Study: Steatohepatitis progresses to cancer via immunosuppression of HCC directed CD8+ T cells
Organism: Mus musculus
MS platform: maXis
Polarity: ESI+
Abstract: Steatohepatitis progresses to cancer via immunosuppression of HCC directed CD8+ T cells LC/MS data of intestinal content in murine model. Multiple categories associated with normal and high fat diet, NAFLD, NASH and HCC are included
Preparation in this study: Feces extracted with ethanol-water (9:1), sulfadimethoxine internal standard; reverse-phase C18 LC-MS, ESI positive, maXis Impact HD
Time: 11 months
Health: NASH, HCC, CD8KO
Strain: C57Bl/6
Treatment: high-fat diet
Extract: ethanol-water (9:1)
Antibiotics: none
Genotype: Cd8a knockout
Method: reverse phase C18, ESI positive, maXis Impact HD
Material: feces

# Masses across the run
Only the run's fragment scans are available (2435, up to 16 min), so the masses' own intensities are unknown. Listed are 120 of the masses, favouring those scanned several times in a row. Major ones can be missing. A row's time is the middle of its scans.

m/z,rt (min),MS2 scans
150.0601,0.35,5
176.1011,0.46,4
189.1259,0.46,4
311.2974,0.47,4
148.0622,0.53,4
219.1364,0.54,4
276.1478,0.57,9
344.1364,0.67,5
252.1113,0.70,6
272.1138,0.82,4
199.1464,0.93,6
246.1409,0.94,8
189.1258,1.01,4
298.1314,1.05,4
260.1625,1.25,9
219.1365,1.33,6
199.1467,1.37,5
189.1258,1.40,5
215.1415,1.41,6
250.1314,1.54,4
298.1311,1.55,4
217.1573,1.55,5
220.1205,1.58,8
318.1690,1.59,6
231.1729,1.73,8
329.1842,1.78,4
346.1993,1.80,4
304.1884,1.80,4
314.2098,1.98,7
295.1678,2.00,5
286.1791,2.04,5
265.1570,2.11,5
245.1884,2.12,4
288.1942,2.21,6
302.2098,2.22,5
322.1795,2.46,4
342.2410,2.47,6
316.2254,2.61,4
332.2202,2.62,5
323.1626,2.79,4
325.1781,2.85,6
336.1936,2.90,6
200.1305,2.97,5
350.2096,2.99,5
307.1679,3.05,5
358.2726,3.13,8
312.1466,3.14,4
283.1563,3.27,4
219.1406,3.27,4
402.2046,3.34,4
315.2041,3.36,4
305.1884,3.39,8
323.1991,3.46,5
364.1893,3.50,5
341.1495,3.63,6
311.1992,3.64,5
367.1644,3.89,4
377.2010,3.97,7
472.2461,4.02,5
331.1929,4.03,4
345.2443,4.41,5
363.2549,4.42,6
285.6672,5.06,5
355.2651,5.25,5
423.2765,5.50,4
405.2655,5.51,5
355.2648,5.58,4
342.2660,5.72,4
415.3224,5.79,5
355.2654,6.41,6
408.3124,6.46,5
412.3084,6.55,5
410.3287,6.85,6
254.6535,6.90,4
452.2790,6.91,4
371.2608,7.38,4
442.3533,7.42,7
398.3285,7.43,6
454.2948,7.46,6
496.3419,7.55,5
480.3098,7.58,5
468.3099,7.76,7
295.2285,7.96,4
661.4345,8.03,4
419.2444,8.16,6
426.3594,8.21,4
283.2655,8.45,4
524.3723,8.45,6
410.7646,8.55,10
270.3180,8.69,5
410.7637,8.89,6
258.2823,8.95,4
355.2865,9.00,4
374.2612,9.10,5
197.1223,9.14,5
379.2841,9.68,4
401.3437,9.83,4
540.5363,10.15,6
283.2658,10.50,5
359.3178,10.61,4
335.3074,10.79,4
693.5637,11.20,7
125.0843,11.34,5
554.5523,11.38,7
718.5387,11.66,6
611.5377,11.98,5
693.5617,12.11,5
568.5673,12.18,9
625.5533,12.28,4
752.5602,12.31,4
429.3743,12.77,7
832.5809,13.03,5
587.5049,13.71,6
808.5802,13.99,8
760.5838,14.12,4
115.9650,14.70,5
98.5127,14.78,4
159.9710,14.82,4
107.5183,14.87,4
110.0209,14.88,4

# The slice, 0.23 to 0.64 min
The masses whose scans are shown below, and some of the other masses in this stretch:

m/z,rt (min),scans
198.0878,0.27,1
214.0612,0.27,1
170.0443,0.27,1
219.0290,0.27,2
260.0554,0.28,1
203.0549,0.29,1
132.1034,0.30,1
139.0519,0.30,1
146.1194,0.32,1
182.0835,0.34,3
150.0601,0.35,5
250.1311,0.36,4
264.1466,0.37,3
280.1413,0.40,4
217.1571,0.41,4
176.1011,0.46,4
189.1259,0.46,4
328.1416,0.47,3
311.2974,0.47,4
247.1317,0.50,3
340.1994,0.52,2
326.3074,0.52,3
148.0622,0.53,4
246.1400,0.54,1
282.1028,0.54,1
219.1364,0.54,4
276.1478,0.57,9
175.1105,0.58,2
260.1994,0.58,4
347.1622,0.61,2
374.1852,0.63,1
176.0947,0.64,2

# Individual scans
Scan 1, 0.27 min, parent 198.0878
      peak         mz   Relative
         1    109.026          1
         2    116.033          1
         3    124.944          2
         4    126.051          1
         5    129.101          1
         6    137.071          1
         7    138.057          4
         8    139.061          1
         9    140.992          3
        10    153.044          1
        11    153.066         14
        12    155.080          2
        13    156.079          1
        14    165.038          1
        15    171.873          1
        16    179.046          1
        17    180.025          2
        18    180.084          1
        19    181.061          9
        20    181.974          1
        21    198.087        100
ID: [M+Na]+ of C6H13N3O3, probably Citrulline, NC(=O)NCCCC(N)C(=O)O. A better scan would help confirm this.
Candidates for C6H13N3O3 [M+Na]+, with the chance of each: Citrulline, NC(=O)NCCCC(N)C(=O)O, p=75%; something else, p=25%
Peak formulas, by exact mass: 109.026 C4H6NaO2+; 116.033 C2H7NNaO3+; 137.071 C5H10N2NaO+; 153.066 C5H10N2NaO2+; 155.080 C5H12N2NaO2+; 156.079 C6H10N3O2+; 181.061 C6H10N2NaO3+; 198.087 C6H13N3NaO3+ precursor

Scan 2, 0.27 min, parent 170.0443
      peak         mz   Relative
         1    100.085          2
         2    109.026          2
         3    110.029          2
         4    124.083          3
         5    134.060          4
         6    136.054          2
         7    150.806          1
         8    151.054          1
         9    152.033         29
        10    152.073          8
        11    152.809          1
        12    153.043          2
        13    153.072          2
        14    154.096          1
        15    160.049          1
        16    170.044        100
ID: [M+Na]+ of C5H9NO4, probably glutamic acid, NC(CCC(=O)O)C(=O)O. A better scan would help confirm this.
Candidates for C5H9NO4 [M+Na]+, with the chance of each: glutamic acid, NC(CCC(=O)O)C(=O)O, p=85%; something else, p=15%
Peak formulas, by exact mass: 109.026 C4H6NaO2+; 152.033 C5H7NNaO3+; 170.044 C5H9NNaO4+ precursor

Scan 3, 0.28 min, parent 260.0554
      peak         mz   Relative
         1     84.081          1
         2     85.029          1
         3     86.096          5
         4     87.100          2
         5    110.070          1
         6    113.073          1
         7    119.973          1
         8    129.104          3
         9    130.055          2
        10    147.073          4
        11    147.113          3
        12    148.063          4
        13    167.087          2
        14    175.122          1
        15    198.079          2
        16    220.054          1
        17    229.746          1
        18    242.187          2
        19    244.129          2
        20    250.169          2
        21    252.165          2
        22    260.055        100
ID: Tentative composition C6H15NO8P+. A better scan would help confirm this.

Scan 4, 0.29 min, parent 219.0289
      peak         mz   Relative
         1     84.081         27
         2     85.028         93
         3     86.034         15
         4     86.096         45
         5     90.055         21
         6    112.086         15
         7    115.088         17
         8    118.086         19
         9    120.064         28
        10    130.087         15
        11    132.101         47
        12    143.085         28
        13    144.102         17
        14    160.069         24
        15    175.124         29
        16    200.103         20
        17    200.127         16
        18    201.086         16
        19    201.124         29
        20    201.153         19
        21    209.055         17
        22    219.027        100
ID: Likely inorganic or metal-containing ion. A better scan would help confirm this.

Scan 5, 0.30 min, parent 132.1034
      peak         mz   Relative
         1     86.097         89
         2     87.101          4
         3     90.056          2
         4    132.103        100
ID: Tentative composition C6H14NO2+.
Candidates for C6H13NO2 [M+H]+, with the chance of each: Isoleucine, CCC(C)C(N)C(=O)O, p=15%; something else, p=85%
Peak formulas, by exact mass: 86.097 C5H12N+; 132.103 C6H14NO2+ precursor

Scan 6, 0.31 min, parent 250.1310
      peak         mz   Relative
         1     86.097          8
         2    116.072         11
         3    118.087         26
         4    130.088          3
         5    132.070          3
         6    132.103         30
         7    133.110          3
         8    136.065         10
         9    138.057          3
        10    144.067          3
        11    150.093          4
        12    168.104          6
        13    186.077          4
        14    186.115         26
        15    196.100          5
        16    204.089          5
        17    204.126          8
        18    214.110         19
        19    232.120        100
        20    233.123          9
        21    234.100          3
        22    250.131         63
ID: Likely formula C10H19NO6 ([M+H]+, ion C10H20NO6+).
Peak formulas, by exact mass: 86.097 C5H12N+; 116.072 C5H10NO2+; 118.087 C5H12NO2+; 132.103 C6H14NO2+; 168.104 C9H14NO2+; 186.115 C9H16NO3+; 196.100 C10H14NO3+; 204.089 C8H14NO5+; 204.126 C9H18NO4+; 214.110 C10H16NO4+; 232.120 C10H18NO5+; 250.131 C10H20NO6+ precursor

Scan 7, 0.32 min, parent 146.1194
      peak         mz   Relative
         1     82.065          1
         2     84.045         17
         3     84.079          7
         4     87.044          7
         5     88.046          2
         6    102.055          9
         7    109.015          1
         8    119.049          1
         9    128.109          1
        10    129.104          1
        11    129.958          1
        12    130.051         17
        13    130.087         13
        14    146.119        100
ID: Composition C7H16NO2+; not identified further.
Peak formulas, by exact mass: 84.045 C4H6NO+; 87.044 C4H7O2+; 102.055 C4H8NO2+; 128.109 C7H14NO+; 130.087 C6H12NO2+; 146.119 C7H16NO2+ precursor

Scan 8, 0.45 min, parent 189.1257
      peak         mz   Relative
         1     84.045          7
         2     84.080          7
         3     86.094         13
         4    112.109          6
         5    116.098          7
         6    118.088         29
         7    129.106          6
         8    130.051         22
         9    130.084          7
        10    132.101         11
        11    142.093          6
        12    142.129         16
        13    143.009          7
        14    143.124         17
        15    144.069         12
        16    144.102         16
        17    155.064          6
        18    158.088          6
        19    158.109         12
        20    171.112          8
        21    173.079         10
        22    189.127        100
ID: Composition C8H17N2O3+; not identified further. A better scan would help confirm this.

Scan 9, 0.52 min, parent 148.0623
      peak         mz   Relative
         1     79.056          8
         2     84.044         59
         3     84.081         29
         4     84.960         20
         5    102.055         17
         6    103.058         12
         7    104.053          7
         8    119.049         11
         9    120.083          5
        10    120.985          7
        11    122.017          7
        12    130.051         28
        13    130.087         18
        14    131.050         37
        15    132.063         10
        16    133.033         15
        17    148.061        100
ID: [M+H]+ of C5H9NO4, probably glutamic acid, NC(CCC(=O)O)C(=O)O.

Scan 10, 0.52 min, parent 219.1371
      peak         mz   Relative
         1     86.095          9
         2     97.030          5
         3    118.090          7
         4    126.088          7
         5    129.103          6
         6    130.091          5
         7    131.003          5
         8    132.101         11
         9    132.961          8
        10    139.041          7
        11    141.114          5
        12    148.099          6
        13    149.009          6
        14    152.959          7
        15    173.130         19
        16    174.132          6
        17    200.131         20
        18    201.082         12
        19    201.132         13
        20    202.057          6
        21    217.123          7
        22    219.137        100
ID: Tentative composition C9H19N2O4+. A better scan would help confirm this.

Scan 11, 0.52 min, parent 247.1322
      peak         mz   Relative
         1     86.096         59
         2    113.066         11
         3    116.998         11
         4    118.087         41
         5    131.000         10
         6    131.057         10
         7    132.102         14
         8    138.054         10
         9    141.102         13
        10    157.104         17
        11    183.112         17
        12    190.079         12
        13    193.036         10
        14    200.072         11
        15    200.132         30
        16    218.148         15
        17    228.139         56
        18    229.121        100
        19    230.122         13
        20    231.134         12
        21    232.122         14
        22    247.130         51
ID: Tentative composition C10H19N2O5+. A better scan would help confirm this.
Peak formulas, by exact mass: 86.096 C5H12N+; 118.087 C5H12NO2+; 131.000 C4H3O5+; 132.102 C6H14NO2+; 138.054 C7H8NO2+; 141.102 C7H13N2O+; 183.112 C9H15N2O2+; 229.121 C10H17N2O4+; 247.130 C10H19N2O5+ precursor

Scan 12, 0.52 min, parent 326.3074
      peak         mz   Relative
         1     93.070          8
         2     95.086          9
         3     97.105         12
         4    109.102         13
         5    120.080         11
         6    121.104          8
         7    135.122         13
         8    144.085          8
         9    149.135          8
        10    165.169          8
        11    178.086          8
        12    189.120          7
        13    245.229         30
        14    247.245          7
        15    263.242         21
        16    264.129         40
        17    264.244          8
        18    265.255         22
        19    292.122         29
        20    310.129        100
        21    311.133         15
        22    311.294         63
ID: Tentative composition C20H40NO2+. Much of the strong signal is not assigned to this ion.

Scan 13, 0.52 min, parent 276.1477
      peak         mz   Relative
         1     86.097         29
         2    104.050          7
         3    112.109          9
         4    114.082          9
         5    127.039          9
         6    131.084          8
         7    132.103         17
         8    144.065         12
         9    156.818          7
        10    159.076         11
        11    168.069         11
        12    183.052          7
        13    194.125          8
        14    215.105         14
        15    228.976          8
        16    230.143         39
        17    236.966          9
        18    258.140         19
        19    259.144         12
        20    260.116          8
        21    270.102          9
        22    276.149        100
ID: Tentative composition C12H22NO6+. A better scan would help confirm this.

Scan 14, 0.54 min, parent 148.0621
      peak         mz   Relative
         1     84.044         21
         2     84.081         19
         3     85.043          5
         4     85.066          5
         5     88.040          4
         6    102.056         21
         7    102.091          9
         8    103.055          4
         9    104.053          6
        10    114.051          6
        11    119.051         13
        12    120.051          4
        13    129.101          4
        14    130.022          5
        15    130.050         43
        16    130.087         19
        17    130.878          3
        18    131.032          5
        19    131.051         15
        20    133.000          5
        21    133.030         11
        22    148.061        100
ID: Composition C5H10NO4+; not identified further.

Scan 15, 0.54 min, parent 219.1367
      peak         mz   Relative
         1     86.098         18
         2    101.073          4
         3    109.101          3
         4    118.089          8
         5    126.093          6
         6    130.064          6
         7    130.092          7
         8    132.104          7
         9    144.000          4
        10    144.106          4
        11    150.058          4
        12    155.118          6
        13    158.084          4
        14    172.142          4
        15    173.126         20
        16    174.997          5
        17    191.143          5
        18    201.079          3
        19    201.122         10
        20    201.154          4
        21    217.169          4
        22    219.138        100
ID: Tentative composition C9H19N2O4+. A better scan would help confirm this.

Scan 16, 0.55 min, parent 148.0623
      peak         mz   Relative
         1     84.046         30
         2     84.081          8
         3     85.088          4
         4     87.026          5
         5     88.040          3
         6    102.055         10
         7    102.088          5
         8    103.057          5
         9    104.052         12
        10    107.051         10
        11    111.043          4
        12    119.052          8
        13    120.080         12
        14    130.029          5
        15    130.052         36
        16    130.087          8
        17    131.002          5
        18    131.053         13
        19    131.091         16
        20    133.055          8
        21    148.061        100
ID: [M+H]+ of C5H9NO4, probably glutamic acid, NC(CCC(=O)O)C(=O)O.

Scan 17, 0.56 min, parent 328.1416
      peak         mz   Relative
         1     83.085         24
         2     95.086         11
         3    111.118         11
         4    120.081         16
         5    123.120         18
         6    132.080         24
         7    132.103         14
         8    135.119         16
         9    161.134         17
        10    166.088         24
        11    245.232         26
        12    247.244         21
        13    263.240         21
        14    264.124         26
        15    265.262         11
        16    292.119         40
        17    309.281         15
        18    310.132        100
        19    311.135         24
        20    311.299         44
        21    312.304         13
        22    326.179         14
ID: Tentative composition C15H22NO7+. A better scan would help confirm this.
Peak formulas, by exact mass: 83.085 C6H11+; 95.086 C7H11+; 111.118 C8H15+; 120.081 C8H10N+; 132.080 C9H10N+; 132.103 C6H14NO2+; 135.119 C10H15+; 161.134 C12H17+; 166.088 C9H12NO2+; 264.124 C14H18NO4+; 292.119 C15H18NO5+; 310.132 C15H20NO6+

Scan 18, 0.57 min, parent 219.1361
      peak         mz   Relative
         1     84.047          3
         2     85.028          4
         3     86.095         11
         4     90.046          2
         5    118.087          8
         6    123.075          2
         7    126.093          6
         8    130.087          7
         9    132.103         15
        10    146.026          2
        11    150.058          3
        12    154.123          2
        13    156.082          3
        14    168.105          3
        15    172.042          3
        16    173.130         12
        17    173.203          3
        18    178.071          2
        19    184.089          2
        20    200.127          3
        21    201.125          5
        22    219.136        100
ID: Tentatively Serylleucine, CC(C)CC(NC(=O)C(N)CO)C(=O)O or a related isomer (C9H18N2O4, [M+H]+).
Candidates for C9H18N2O4 [M+H]+, with the chance of each: Serylleucine, CC(C)CC(NC(=O)C(N)CO)C(=O)O, p=32%; something else, p=68%
Peak formulas, by exact mass: 84.047 C4H6NO+; 85.028 C4H5O2+; 86.095 C5H12N+; 118.087 C5H12NO2+; 126.093 C7H12NO+; 130.087 C6H12NO2+; 132.103 C6H14NO2+; 173.130 C8H17N2O2+; 201.125 C9H17N2O3+; 219.136 C9H19N2O4+ precursor

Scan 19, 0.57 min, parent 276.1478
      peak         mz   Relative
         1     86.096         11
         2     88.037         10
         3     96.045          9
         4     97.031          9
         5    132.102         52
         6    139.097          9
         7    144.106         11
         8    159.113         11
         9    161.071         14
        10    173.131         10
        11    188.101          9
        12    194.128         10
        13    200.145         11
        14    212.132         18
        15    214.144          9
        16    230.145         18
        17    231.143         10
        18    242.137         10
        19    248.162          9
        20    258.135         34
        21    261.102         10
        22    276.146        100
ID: Tentative composition C12H22NO6+. A better scan would help confirm this.

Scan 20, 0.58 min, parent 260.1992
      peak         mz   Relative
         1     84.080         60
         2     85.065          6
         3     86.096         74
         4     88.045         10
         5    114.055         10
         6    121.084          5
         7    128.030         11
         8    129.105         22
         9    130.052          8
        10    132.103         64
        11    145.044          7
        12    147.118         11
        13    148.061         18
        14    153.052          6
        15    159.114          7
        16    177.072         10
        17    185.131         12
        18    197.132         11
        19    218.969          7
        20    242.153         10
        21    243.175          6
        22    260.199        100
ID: Tentative composition C12H26N3O3+.
Peak formulas, by exact mass: 84.080 C5H10N+; 85.065 C5H9O+; 86.096 C5H12N+; 114.055 C5H8NO2+; 129.105 C6H13N2O+; 130.052 C5H8NO3+; 132.103 C6H14NO2+; 147.118 C11H15+; 159.114 C7H15N2O2+; 185.131 C9H17N2O2+; 197.132 C10H17N2O2+; 243.175 C12H23N2O3+; 260.199 C12H26N3O3+ precursor

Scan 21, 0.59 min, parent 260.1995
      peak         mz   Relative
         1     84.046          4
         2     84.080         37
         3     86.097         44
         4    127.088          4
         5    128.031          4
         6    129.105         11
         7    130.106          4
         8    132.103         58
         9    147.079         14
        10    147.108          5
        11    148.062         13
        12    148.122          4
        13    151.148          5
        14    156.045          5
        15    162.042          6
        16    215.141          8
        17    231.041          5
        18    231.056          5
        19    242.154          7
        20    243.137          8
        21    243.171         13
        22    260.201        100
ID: Tentative composition C12H26N3O3+. A better scan would help confirm this.
Peak formulas, by exact mass: 84.046 C4H6NO+; 84.080 C5H10N+; 86.097 C5H12N+; 127.088 C6H11N2O+; 129.105 C6H13N2O+; 132.103 C6H14NO2+; 147.079 C5H11N2O3+; 151.148 C11H19+; 215.141 C10H19N2O3+; 243.171 C12H23N2O3+; 260.201 C12H26N3O3+ precursor

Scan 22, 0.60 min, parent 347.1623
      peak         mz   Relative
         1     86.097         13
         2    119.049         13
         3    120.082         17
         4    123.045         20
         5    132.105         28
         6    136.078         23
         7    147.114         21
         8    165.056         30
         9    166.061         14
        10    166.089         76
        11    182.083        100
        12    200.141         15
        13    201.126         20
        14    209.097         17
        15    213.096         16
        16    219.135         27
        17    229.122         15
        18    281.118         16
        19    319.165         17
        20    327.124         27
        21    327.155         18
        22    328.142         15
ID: Likely formula C18H22N2O5 ([M+H]+, ion C18H23N2O5+). A better scan would help confirm this.
Peak formulas, by exact mass: 86.097 C5H12N+; 119.049 C8H7O+; 120.082 C8H10N+; 123.045 C7H7O2+; 132.105 C6H14NO2+; 136.078 C8H10NO+; 147.114 C6H15N2O2+; 165.056 C9H9O3+; 166.089 C9H12NO2+; 182.083 C9H12NO3+; 201.126 C9H17N2O3+; 209.097 C15H13O+; 319.165 C17H23N2O4+

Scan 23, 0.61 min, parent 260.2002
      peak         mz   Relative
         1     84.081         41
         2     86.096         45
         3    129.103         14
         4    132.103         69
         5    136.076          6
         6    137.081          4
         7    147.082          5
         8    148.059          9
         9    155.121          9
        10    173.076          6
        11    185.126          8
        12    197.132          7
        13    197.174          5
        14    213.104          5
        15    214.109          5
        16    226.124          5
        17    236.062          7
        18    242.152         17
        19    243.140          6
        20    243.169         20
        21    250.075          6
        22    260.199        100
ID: Likely formula C12H25N3O3 ([M+H]+, ion C12H26N3O3+). Likely class: Carboxylic acids and derivatives. A better scan would help confirm this.
Peak formulas, by exact mass: 84.081 C5H10N+; 86.096 C5H12N+; 129.103 C6H13N2O+; 132.103 C6H14NO2+; 136.076 C8H10NO+; 197.132 C10H17N2O2+; 260.199 C12H26N3O3+ precursor

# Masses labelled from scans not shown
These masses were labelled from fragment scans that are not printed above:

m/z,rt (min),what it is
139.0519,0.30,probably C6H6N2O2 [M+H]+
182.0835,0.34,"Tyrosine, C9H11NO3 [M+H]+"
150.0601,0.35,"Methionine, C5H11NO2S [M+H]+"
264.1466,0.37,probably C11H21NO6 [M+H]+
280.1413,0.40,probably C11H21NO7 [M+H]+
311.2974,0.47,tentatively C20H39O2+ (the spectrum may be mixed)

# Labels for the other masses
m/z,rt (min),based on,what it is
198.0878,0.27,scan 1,"likely Citrulline, C6H13N3O3 [M+Na]+"
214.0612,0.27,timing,probably [M+K]+ of the molecule that gives 198.0878 (likely Citrulline)
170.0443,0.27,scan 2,"likely glutamic acid, C5H9NO4 [M+Na]+"
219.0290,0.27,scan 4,probably an inorganic or metal-containing ion
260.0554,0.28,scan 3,tentatively C6H15NO8P+
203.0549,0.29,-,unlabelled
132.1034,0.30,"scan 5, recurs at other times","tentatively C6H14NO2+ (perhaps background, or a peak's tail)"
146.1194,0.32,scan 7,C7H16NO2+
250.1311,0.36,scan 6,probably C10H19NO6 [M+H]+
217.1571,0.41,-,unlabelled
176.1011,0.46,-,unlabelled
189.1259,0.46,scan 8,probably C8H17N2O3+
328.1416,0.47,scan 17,tentatively C15H22NO7+
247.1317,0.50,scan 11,tentatively C10H19N2O5+
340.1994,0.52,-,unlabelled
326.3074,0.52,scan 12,tentatively C20H40NO2+ (the spectrum may be mixed)
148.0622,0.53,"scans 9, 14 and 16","likely glutamic acid, C5H9NO4 [M+H]+"
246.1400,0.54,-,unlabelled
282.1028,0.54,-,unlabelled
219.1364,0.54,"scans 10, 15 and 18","tentatively Serylleucine or an isomer, C9H18N2O4 [M+H]+"
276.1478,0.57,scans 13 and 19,tentatively C12H22NO6+
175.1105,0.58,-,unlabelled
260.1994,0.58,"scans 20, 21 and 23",probably C12H25N3O3 [M+H]+
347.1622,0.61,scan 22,probably C18H22N2O5 [M+H]+
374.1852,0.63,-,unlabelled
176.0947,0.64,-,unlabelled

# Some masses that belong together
- At 0.27 min, 2 masses probably come from one molecule, likely Citrulline (C6H13N3O3): 198.0878 [M+Na]+ and 214.0612 [M+K]+.